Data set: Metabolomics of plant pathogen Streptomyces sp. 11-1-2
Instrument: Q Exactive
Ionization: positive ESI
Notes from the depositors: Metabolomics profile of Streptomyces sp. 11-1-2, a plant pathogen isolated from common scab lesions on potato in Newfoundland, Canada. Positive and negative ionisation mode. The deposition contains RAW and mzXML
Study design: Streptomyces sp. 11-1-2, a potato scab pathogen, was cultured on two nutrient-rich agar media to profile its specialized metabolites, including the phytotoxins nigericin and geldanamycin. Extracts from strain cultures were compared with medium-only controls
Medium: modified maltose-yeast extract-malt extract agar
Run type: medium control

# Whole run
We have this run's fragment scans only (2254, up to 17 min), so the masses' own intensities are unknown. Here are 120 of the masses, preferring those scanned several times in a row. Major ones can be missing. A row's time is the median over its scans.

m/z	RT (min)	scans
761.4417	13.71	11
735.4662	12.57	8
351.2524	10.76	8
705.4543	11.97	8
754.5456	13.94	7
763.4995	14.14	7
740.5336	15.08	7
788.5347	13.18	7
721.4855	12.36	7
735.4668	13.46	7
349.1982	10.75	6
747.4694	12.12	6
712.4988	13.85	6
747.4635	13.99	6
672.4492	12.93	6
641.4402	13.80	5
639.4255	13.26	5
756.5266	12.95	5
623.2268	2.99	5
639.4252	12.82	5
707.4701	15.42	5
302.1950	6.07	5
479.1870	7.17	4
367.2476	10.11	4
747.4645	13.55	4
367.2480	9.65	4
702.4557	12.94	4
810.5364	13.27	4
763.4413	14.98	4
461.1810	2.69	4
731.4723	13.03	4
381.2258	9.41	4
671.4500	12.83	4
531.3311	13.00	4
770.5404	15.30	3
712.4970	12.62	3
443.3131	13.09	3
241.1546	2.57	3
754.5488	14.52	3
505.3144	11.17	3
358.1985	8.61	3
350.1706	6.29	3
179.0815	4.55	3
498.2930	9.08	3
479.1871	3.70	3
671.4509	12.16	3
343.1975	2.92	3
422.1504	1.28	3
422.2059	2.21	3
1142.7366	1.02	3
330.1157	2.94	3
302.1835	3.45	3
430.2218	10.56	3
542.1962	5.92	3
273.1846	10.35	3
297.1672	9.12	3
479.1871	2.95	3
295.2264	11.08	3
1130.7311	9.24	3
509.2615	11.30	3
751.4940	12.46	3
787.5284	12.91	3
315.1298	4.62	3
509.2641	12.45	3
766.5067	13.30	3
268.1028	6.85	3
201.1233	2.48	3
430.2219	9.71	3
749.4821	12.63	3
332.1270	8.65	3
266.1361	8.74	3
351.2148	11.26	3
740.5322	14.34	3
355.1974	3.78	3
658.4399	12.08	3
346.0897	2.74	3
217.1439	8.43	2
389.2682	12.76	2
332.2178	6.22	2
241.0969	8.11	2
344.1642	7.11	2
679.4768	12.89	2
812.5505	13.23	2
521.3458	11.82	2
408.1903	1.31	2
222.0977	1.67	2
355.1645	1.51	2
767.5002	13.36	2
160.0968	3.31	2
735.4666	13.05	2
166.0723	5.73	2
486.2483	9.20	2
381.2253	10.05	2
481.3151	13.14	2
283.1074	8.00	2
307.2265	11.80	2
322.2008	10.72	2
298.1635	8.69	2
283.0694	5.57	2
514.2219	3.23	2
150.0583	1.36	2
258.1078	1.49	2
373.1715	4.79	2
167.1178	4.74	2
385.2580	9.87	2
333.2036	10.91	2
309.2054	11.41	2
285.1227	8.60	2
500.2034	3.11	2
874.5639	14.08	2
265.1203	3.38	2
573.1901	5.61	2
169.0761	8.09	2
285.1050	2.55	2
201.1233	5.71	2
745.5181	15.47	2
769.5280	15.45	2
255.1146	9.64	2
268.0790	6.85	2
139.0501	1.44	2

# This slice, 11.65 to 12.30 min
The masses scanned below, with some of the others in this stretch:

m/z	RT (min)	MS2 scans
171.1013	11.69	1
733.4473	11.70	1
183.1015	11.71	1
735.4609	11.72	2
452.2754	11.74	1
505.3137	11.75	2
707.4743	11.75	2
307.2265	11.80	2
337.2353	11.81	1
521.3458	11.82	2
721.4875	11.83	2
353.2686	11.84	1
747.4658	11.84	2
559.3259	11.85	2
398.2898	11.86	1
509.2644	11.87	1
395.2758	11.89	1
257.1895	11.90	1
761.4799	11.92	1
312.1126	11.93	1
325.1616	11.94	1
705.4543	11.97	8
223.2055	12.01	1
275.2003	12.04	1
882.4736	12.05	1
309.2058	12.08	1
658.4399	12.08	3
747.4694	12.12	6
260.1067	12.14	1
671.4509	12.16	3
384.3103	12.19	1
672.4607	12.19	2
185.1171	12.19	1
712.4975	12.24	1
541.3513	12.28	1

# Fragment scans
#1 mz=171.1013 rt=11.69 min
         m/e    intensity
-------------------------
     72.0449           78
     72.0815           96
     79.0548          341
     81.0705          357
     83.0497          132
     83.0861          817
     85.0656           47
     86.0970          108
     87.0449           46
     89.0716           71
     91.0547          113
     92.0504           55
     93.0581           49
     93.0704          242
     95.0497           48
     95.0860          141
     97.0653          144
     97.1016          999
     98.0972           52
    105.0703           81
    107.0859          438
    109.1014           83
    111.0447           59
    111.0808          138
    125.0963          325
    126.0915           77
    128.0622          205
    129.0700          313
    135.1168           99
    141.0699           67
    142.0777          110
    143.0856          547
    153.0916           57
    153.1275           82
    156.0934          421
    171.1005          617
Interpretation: Losses from the precursor: CH2O2 to 125.0963, C2H4O2 to 111.0808, CH2O2 + H2O to 107.0859, C2H2O3 to 97.1016. By mass alone: 153.0916 C9H13O2+, 126.0915 C7H12NO+, 125.0963 C8H13O+, 111.0808 C7H11O+, 111.0447 C6H7O2+, 109.1014 C8H13+, 107.0859 C8H11+, 105.0703 C8H9+, 97.1016 C7H13+, 97.0653 C6H9O+, 95.0860 C7H11+, 93.0704 C7H9+, 83.0861 C6H11+, 83.0497 C5H7O+, 81.0705 C6H9+, 79.0548 C6H7+.

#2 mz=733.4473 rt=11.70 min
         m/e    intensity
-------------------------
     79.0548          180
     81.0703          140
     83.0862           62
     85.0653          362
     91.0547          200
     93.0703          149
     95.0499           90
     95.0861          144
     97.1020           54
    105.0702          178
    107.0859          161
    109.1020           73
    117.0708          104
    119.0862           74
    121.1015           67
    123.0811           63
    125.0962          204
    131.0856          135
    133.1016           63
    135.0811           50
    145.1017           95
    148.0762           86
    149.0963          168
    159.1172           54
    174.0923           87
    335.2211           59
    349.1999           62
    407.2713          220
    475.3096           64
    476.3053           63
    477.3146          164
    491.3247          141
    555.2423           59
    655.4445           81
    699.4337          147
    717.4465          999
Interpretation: Ion C39H66NaO11+, likely [M+Na]+ of C39H66O11; structure open. A better scan would help confirm this. Confidence 0.82.
Annotated peaks:
- 79.0548 = C6H7+
- 81.0703 = C6H9+
- 83.0862 = C6H11+
- 85.0653 = C5H9O+
- 91.0547 = C7H7+
- 93.0703 = C7H9+
- 95.0499 = C6H7O+
- 95.0861 = C7H11+
- 97.1020 = C7H13+
- 105.0702 = C8H9+
- 107.0859 = C8H11+
- 109.1020 = C8H13+
- 117.0708 = C9H9+
- 119.0862 = C9H11+
- 121.1015 = C9H13+
- 123.0811 = C8H11O+
- 125.0962 = C8H13O+
- 131.0856 = C10H11+
- 133.1016 = C10H13+
- 135.0811 = C9H11O+
- 145.1017 = C11H13+
- 149.0963 = C10H13O+
- 159.1172 = C12H15+
- 335.2211 = C20H31O4+
- 349.1999 = C18H30NaO5+
- 655.4445 = C36H63O10+ (C3H3NaO lost)

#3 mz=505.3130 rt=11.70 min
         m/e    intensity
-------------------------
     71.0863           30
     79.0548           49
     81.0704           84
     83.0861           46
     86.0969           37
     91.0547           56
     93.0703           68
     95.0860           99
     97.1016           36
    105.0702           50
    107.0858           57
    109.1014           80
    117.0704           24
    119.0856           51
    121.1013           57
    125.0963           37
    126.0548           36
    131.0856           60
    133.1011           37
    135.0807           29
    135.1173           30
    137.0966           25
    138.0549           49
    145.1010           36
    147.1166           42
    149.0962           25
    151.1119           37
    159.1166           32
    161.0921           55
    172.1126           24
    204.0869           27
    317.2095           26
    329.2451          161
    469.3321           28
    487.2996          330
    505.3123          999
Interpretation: By mass alone: 172.1126 C12H14N+, 161.0921 C6H13N2O3+, 159.1166 C12H15+, 151.1119 C10H15O+, 149.0962 C10H13O+, 147.1166 C11H15+, 145.1010 C11H13+, 138.0549 C7H8NO2+, 137.0966 C9H13O+, 135.1173 C10H15+, 135.0807 C9H11O+, 133.1011 C10H13+, 131.0856 C10H11+, 126.0548 C6H8NO2+, 125.0963 C8H13O+, 121.1013 C9H13+, 119.0856 C9H11+, 117.0704 C9H9+, 109.1014 C8H13+, 107.0858 C8H11+, 105.0702 C8H9+, 97.1016 C7H13+, 95.0860 C7H11+, 93.0703 C7H9+, 91.0547 C7H7+, 86.0969 C5H12N+, 83.0861 C6H11+, 81.0704 C6H9+, 79.0548 C6H7+. Possible markers: 91.0547 (benzyl or tropylium).

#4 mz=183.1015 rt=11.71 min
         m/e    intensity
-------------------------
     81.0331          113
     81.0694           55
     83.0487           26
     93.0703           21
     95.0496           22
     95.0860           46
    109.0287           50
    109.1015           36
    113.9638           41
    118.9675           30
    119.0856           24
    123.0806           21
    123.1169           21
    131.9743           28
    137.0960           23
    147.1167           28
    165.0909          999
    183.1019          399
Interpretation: Ion C10H15O3+, likely [M+H]+ of C10H14O3; structure open. Confidence 0.96.
Annotated peaks:
- 81.0331 = C5H5O+
- 81.0694 = C6H9+
- 95.0860 = C7H11+ (C3H4O3 lost)
- 109.0287 = C6H5O2+ (C4H10O lost)
- 165.0909 = C10H13O2+ (H2O lost)
- 183.1019 = precursor

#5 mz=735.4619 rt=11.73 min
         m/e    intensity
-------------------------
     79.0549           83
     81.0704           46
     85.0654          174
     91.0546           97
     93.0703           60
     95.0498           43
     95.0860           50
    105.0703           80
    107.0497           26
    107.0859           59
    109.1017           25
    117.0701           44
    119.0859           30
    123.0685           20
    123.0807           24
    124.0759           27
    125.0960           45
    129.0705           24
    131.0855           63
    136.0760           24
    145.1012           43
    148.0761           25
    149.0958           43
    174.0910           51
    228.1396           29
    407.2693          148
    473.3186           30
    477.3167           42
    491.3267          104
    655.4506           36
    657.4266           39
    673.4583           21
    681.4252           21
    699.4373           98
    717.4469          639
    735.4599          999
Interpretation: By mass alone: 149.0958 C10H13O+, 145.1012 C11H13+, 131.0855 C10H11+, 125.0960 C8H13O+, 117.0701 C9H9+, 107.0859 C8H11+, 105.0703 C8H9+, 95.0860 C7H11+, 93.0703 C7H9+, 91.0546 C7H7+, 85.0654 C5H9O+, 81.0704 C6H9+. Possible markers: 91.0546 (benzyl or tropylium).

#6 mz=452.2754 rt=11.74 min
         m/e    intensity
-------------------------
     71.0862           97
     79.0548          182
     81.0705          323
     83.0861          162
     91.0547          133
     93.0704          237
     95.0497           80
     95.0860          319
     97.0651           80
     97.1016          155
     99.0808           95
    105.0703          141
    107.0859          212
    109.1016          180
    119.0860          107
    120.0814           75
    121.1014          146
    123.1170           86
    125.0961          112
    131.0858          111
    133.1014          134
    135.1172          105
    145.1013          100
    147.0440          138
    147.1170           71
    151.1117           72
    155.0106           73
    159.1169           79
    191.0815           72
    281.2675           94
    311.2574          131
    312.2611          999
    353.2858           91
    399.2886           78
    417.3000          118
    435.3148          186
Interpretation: Losses from the precursor: C2H8NO4P to 311.2574. By mass alone: 159.1169 C12H15+, 151.1117 C10H15O+, 147.1170 C11H15+, 145.1013 C11H13+, 135.1172 C10H15+, 133.1014 C10H13+, 131.0858 C10H11+, 125.0961 C8H13O+, 123.1170 C9H15+, 121.1014 C9H13+, 120.0814 C8H10N+, 119.0860 C9H11+, 109.1016 C8H13+, 107.0859 C8H11+, 105.0703 C8H9+, 99.0808 C6H11O+, 97.1016 C7H13+, 97.0651 C6H9O+, 95.0860 C7H11+, 95.0497 C6H7O+, 93.0704 C7H9+, 91.0547 C7H7+, 83.0861 C6H11+, 81.0705 C6H9+, 79.0548 C6H7+.

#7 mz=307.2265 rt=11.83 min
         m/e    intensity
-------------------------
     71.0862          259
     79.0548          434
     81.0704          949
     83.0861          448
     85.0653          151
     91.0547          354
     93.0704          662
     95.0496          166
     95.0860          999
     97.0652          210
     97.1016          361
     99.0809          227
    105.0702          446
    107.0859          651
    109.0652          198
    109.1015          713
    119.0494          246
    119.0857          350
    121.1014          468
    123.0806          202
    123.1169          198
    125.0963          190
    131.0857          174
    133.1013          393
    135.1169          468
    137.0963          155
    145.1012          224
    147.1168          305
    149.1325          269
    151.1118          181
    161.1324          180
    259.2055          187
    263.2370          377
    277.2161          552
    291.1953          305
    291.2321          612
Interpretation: The ion is C19H31O3+. Confidence 1.00.
Annotated peaks:
- 71.0862 = C5H11+
- 79.0548 = C6H7+
- 81.0704 = C6H9+
- 83.0861 = C6H11+
- 85.0653 = C5H9O+
- 91.0547 = C7H7+
- 93.0704 = C7H9+
- 95.0496 = C6H7O+
- 95.0860 = C7H11+
- 97.0652 = C6H9O+
- 97.1016 = C7H13+
- 99.0809 = C6H11O+
- 105.0702 = C8H9+
- 107.0859 = C8H11+
- 109.0652 = C7H9O+
- 109.1015 = C8H13+
- 119.0494 = C8H7O+
- 119.0857 = C9H11+
- 121.1014 = C9H13+
- 123.0806 = C8H11O+
- 123.1169 = C9H15+
- 125.0963 = C8H13O+
- 131.0857 = C10H11+
- 133.1013 = C10H13+
- 135.1169 = C10H15+
- 137.0963 = C9H13O+
- 145.1012 = C11H13+
- 147.1168 = C11H15+
- 149.1325 = C11H17+
- 151.1118 = C10H15O+
- 161.1324 = C12H17+
- 259.2055 = C18H27O+ (CH4O2 lost)
- 263.2370 = C18H31O+ (CO2 lost)
- 277.2161 = C18H29O2+ (CH2O lost)
- 291.1953 = C18H27O3+ (CH4 lost)

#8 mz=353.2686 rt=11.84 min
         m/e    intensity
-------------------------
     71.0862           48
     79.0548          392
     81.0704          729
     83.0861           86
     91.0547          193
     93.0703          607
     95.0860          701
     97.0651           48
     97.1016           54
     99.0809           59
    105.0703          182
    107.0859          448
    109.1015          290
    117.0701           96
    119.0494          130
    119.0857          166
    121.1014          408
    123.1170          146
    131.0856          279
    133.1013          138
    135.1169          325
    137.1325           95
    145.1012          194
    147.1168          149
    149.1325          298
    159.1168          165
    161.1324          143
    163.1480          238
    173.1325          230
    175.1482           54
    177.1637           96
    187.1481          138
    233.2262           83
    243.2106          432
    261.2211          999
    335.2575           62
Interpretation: [M+H]+ of MG 18:3, C21H36O4. Confidence 0.92.
Annotated peaks:
- 71.0862 = C5H11+
- 79.0548 = C6H7+
- 81.0704 = C6H9+
- 83.0861 = C6H11+
- 91.0547 = C7H7+
- 93.0703 = C7H9+
- 95.0860 = C7H11+
- 97.0651 = C6H9O+
- 97.1016 = C7H13+
- 99.0809 = C6H11O+
- 105.0703 = C8H9+
- 107.0859 = C8H11+
- 109.1015 = C8H13+
- 117.0701 = C9H9+
- 119.0494 = C8H7O+
- 119.0857 = C9H11+
- 121.1014 = C9H13+
- 123.1170 = C9H15+
- 131.0856 = C10H11+
- 133.1013 = C10H13+
- 135.1169 = C10H15+
- 137.1325 = C10H17+
- 145.1012 = C11H13+
- 147.1168 = C11H15+
- 149.1325 = C11H17+
- 159.1168 = C12H15+
- 161.1324 = C12H17+
- 163.1480 = C12H19+
- 173.1325 = C13H17+
- 175.1482 = C13H19+
- 177.1637 = C13H21+
- 187.1481 = C14H19+
- 233.2262 = C17H29+
- 243.2106 = C18H27+
- 261.2211 = C18H29O+ (C3H8O3 lost)
- 335.2575 = C21H35O3+ (H2O lost)

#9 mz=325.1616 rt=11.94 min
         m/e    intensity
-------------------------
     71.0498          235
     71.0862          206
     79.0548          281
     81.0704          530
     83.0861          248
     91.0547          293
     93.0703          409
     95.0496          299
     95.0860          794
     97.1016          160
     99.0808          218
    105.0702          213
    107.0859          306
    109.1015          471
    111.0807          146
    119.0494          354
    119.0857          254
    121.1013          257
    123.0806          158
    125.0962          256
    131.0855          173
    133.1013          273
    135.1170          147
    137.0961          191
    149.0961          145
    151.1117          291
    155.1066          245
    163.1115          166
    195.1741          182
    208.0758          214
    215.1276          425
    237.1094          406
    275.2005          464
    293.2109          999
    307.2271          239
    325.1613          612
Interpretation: The ion is C15H26NaO6+. A better scan would help confirm this. Confidence 0.93.
Annotated peaks:
- 71.0498 = C4H7O+
- 71.0862 = C5H11+
- 79.0548 = C6H7+
- 81.0704 = C6H9+
- 83.0861 = C6H11+
- 91.0547 = C7H7+
- 93.0703 = C7H9+
- 95.0496 = C6H7O+
- 95.0860 = C7H11+
- 97.1016 = C7H13+
- 99.0808 = C6H11O+
- 105.0702 = C8H9+
- 107.0859 = C8H11+
- 109.1015 = C8H13+
- 111.0807 = C7H11O+
- 119.0494 = C8H7O+
- 119.0857 = C9H11+
- 121.1013 = C9H13+
- 123.0806 = C8H11O+
- 125.0962 = C8H13O+
- 131.0855 = C10H11+
- 133.1013 = C10H13+
- 135.1170 = C10H15+
- 137.0961 = C9H13O+
- 149.0961 = C10H13O+
- 151.1117 = C10H15O+
- 155.1066 = C9H15O2+
- 163.1115 = C11H15O+
- 195.1741 = C13H23O+
- 215.1276 = C11H19O4+
- 237.1094 = C11H18NaO4+ (C4H8O2 lost)
- 325.1613 = precursor

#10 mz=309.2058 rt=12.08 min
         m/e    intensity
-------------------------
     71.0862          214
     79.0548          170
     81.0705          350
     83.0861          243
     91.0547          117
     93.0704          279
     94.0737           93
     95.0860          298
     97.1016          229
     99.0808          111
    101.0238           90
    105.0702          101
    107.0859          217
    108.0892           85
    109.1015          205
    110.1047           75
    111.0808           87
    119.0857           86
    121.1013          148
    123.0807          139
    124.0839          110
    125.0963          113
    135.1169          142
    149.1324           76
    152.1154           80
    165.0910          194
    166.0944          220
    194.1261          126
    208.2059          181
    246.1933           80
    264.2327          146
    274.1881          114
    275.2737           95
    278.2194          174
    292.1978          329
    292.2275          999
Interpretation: Best ion formula, uncertain: C18H29O4+. Confidence 0.85.
Annotated peaks:
- 71.0862 = C5H11+
- 79.0548 = C6H7+
- 81.0705 = C6H9+
- 83.0861 = C6H11+
- 91.0547 = C7H7+
- 93.0704 = C7H9+
- 95.0860 = C7H11+
- 97.1016 = C7H13+
- 99.0808 = C6H11O+
- 101.0238 = C4H5O3+
- 105.0702 = C8H9+
- 107.0859 = C8H11+
- 109.1015 = C8H13+
- 111.0808 = C7H11O+
- 119.0857 = C9H11+
- 121.1013 = C9H13+
- 123.0807 = C8H11O+
- 125.0963 = C8H13O+
- 135.1169 = C10H15+
- 149.1324 = C11H17+
- 165.0910 = C10H13O2+

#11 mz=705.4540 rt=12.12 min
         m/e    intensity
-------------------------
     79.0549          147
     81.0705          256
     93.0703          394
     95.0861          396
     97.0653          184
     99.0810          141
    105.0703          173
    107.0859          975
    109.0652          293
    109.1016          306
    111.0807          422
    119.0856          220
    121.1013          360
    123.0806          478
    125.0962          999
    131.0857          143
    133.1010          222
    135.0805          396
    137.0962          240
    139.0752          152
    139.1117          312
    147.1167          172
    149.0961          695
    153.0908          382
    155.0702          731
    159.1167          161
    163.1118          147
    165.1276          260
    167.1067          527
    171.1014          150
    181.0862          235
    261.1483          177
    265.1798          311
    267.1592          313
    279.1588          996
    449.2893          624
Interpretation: Best ion formula, uncertain: C40H65O10+. Confidence 0.61.
Annotated peaks:
- 79.0549 = C6H7+
- 81.0705 = C6H9+
- 93.0703 = C7H9+
- 95.0861 = C7H11+
- 97.0653 = C6H9O+
- 99.0810 = C6H11O+
- 105.0703 = C8H9+
- 107.0859 = C8H11+
- 109.0652 = C7H9O+
- 109.1016 = C8H13+
- 111.0807 = C7H11O+
- 119.0856 = C9H11+
- 121.1013 = C9H13+
- 123.0806 = C8H11O+
- 125.0962 = C8H13O+
- 131.0857 = C10H11+
- 133.1010 = C10H13+
- 135.0805 = C9H11O+
- 137.0962 = C9H13O+
- 139.0752 = C8H11O2+
- 139.1117 = C9H15O+
- 147.1167 = C11H15+
- 149.0961 = C10H13O+
- 153.0908 = C9H13O2+
- 155.0702 = C8H11O3+
- 159.1167 = C12H15+
- 163.1118 = C11H15O+
- 165.1276 = C11H17O+
- 167.1067 = C10H15O2+
- 171.1014 = C9H15O3+
- 181.0862 = C10H13O3+
- 261.1483 = C16H21O3+
- 265.1798 = C16H25O3+
- 267.1592 = C15H23O4+
- 279.1588 = C16H23O4+
- 449.2893 = C26H41O6+

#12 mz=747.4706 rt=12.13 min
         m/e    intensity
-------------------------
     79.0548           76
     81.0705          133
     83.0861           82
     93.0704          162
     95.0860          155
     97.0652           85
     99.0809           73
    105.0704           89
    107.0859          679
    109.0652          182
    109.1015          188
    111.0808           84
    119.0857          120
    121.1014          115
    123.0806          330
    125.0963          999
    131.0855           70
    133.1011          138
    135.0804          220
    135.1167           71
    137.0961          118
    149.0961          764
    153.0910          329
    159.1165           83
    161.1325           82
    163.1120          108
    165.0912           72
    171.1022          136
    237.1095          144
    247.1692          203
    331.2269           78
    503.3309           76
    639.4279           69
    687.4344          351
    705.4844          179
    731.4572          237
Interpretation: By mass alone: 171.1022 C9H15O3+, 165.0912 C10H13O2+, 163.1120 C11H15O+, 161.1325 C12H17+, 149.0961 C10H13O+, 137.0961 C9H13O+, 135.1167 C10H15+, 135.0804 C9H11O+, 133.1011 C10H13+, 131.0855 C10H11+, 125.0963 C8H13O+, 123.0806 C8H11O+, 121.1014 C9H13+, 119.0857 C9H11+, 111.0808 C7H11O+, 109.1015 C8H13+, 109.0652 C7H9O+, 107.0859 C8H11+, 105.0704 C8H9+, 99.0809 C6H11O+, 97.0652 C6H9O+, 95.0860 C7H11+, 93.0704 C7H9+, 83.0861 C6H11+, 81.0705 C6H9+, 79.0548 C6H7+.

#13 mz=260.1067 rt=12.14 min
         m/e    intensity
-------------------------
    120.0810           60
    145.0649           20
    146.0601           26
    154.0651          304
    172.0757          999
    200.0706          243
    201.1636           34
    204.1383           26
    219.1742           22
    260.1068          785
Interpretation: The ion is C18H14NO+. Confidence 0.97.
Annotated peaks:
- 154.0651 = C11H8N+
- 172.0757 = C11H10NO+ (C7H4 lost)
- 260.1068 = precursor

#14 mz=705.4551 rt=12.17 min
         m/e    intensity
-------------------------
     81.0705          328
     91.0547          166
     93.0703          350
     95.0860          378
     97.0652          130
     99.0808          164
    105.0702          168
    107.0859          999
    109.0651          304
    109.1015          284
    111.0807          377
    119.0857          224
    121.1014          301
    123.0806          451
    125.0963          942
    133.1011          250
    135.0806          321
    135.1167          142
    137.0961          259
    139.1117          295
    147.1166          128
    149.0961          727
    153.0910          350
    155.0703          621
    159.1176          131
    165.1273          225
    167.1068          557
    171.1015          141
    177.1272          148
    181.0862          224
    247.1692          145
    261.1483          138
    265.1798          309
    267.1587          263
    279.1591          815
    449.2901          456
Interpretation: Best ion formula, uncertain: C40H65O10+. Confidence 0.61.
Annotated peaks:
- 81.0705 = C6H9+
- 91.0547 = C7H7+
- 93.0703 = C7H9+
- 95.0860 = C7H11+
- 97.0652 = C6H9O+
- 99.0808 = C6H11O+
- 105.0702 = C8H9+
- 107.0859 = C8H11+
- 109.0651 = C7H9O+
- 109.1015 = C8H13+
- 111.0807 = C7H11O+
- 119.0857 = C9H11+
- 121.1014 = C9H13+
- 123.0806 = C8H11O+
- 125.0963 = C8H13O+
- 133.1011 = C10H13+
- 135.0806 = C9H11O+
- 135.1167 = C10H15+
- 137.0961 = C9H13O+
- 139.1117 = C9H15O+
- 147.1166 = C11H15+
- 149.0961 = C10H13O+
- 153.0910 = C9H13O2+
- 155.0703 = C8H11O3+
- 159.1176 = C12H15+
- 165.1273 = C11H17O+
- 167.1068 = C10H15O2+
- 171.1015 = C9H15O3+
- 177.1272 = C12H17O+
- 181.0862 = C10H13O3+
- 247.1692 = C16H23O2+
- 261.1483 = C16H21O3+
- 265.1798 = C16H25O3+
- 267.1587 = C15H23O4+
- 279.1591 = C16H23O4+
- 449.2901 = C26H41O6+

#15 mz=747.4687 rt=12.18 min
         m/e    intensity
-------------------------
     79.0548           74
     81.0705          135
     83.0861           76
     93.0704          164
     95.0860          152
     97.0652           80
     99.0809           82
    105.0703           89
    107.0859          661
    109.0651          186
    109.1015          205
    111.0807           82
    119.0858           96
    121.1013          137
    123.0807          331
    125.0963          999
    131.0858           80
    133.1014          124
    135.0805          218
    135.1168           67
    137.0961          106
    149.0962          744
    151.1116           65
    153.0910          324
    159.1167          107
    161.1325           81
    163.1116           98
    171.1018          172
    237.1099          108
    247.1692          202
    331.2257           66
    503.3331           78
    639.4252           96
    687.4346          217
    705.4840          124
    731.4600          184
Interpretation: Ranked ion formulas (unconfirmed): C42H67O11+ 0.27. By mass alone: 171.1018 C9H15O3+, 163.1116 C11H15O+, 161.1325 C12H17+, 159.1167 C12H15+, 151.1116 C10H15O+, 149.0962 C10H13O+, 137.0961 C9H13O+, 135.1168 C10H15+, 135.0805 C9H11O+, 133.1014 C10H13+, 131.0858 C10H11+, 125.0963 C8H13O+, 123.0807 C8H11O+, 121.1013 C9H13+, 119.0858 C9H11+, 111.0807 C7H11O+, 109.1015 C8H13+, 109.0651 C7H9O+, 107.0859 C8H11+, 105.0703 C8H9+, 99.0809 C6H11O+, 97.0652 C6H9O+, 95.0860 C7H11+, 93.0704 C7H9+, 83.0861 C6H11+, 79.0548 C6H7+.

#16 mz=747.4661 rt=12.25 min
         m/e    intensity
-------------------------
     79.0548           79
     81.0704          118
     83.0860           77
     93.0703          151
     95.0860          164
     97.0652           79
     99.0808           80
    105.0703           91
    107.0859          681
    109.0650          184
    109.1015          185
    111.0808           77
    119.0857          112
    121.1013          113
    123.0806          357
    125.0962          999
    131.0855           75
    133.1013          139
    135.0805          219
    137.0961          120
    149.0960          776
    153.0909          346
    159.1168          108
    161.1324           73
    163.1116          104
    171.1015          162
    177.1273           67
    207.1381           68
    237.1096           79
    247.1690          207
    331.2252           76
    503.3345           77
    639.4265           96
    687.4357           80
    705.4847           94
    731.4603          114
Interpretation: Ranked ion formulas (unconfirmed): C42H67O11+ 0.19; C35H72O14P+ 0.11. By mass alone: 171.1015 C9H15O3+, 163.1116 C11H15O+, 161.1324 C12H17+, 159.1168 C12H15+, 149.0960 C10H13O+, 137.0961 C9H13O+, 135.0805 C9H11O+, 133.1013 C10H13+, 131.0855 C10H11+, 125.0962 C8H13O+, 123.0806 C8H11O+, 121.1013 C9H13+, 119.0857 C9H11+, 111.0808 C7H11O+, 109.1015 C8H13+, 109.0650 C7H9O+, 107.0859 C8H11+, 105.0703 C8H9+, 99.0808 C6H11O+, 97.0652 C6H9O+, 95.0860 C7H11+, 93.0703 C7H9+, 83.0860 C6H11+, 81.0704 C6H9+, 79.0548 C6H7+.

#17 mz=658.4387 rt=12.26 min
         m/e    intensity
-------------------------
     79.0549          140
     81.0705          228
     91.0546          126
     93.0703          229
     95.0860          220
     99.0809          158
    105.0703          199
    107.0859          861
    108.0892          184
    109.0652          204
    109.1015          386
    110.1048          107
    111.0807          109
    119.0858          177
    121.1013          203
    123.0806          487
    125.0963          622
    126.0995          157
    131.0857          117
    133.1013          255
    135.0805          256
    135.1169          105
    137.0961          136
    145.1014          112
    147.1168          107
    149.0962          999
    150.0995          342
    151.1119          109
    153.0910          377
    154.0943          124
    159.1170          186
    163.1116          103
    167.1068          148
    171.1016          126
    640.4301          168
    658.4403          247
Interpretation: Ranked ion formulas (unconfirmed): C31H64NO13+ 0.34. Losses from the precursor: H2O to 640.4301. By mass alone: 171.1016 C9H15O3+, 163.1116 C11H15O+, 159.1170 C12H15+, 151.1119 C10H15O+, 149.0962 C10H13O+, 147.1168 C11H15+, 145.1014 C11H13+, 137.0961 C9H13O+, 135.1169 C10H15+, 135.0805 C9H11O+, 133.1013 C10H13+, 131.0857 C10H11+, 125.0963 C8H13O+, 123.0806 C8H11O+, 121.1013 C9H13+, 119.0858 C9H11+, 111.0807 C7H11O+, 109.1015 C8H13+, 109.0652 C7H9O+, 107.0859 C8H11+, 105.0703 C8H9+, 99.0809 C6H11O+, 95.0860 C7H11+, 93.0703 C7H9+, 91.0546 C7H7+.

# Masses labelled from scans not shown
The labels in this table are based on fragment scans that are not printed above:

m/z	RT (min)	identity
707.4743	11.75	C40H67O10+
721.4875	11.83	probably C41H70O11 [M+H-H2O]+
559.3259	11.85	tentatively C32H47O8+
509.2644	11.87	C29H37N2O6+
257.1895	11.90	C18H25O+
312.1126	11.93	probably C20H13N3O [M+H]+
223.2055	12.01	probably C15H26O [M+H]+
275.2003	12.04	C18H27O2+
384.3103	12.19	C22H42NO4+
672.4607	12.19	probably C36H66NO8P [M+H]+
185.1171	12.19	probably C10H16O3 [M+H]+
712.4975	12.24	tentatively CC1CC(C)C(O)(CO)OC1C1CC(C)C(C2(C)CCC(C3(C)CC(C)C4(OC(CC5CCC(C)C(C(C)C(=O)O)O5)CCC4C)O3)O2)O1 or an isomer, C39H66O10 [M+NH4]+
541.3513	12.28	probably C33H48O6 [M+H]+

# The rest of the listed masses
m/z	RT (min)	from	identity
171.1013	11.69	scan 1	unknown
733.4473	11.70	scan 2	probably C39H66O11 [M+Na]+
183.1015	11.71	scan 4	probably C10H14O3 [M+H]+
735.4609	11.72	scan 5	unknown
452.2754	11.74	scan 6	unknown
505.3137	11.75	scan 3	unknown
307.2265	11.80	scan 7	C19H31O3+
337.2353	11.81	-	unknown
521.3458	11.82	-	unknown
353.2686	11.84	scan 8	MG 18:3, C21H36O4 [M+H]+
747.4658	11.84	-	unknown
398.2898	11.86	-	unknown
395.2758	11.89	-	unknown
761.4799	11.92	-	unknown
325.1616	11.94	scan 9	probably C15H26NaO6+
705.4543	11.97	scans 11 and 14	tentatively C40H65O10+
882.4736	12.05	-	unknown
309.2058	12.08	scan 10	tentatively C18H29O4+
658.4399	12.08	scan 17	unknown
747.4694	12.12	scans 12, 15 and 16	unknown
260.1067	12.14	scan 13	C18H14NO+
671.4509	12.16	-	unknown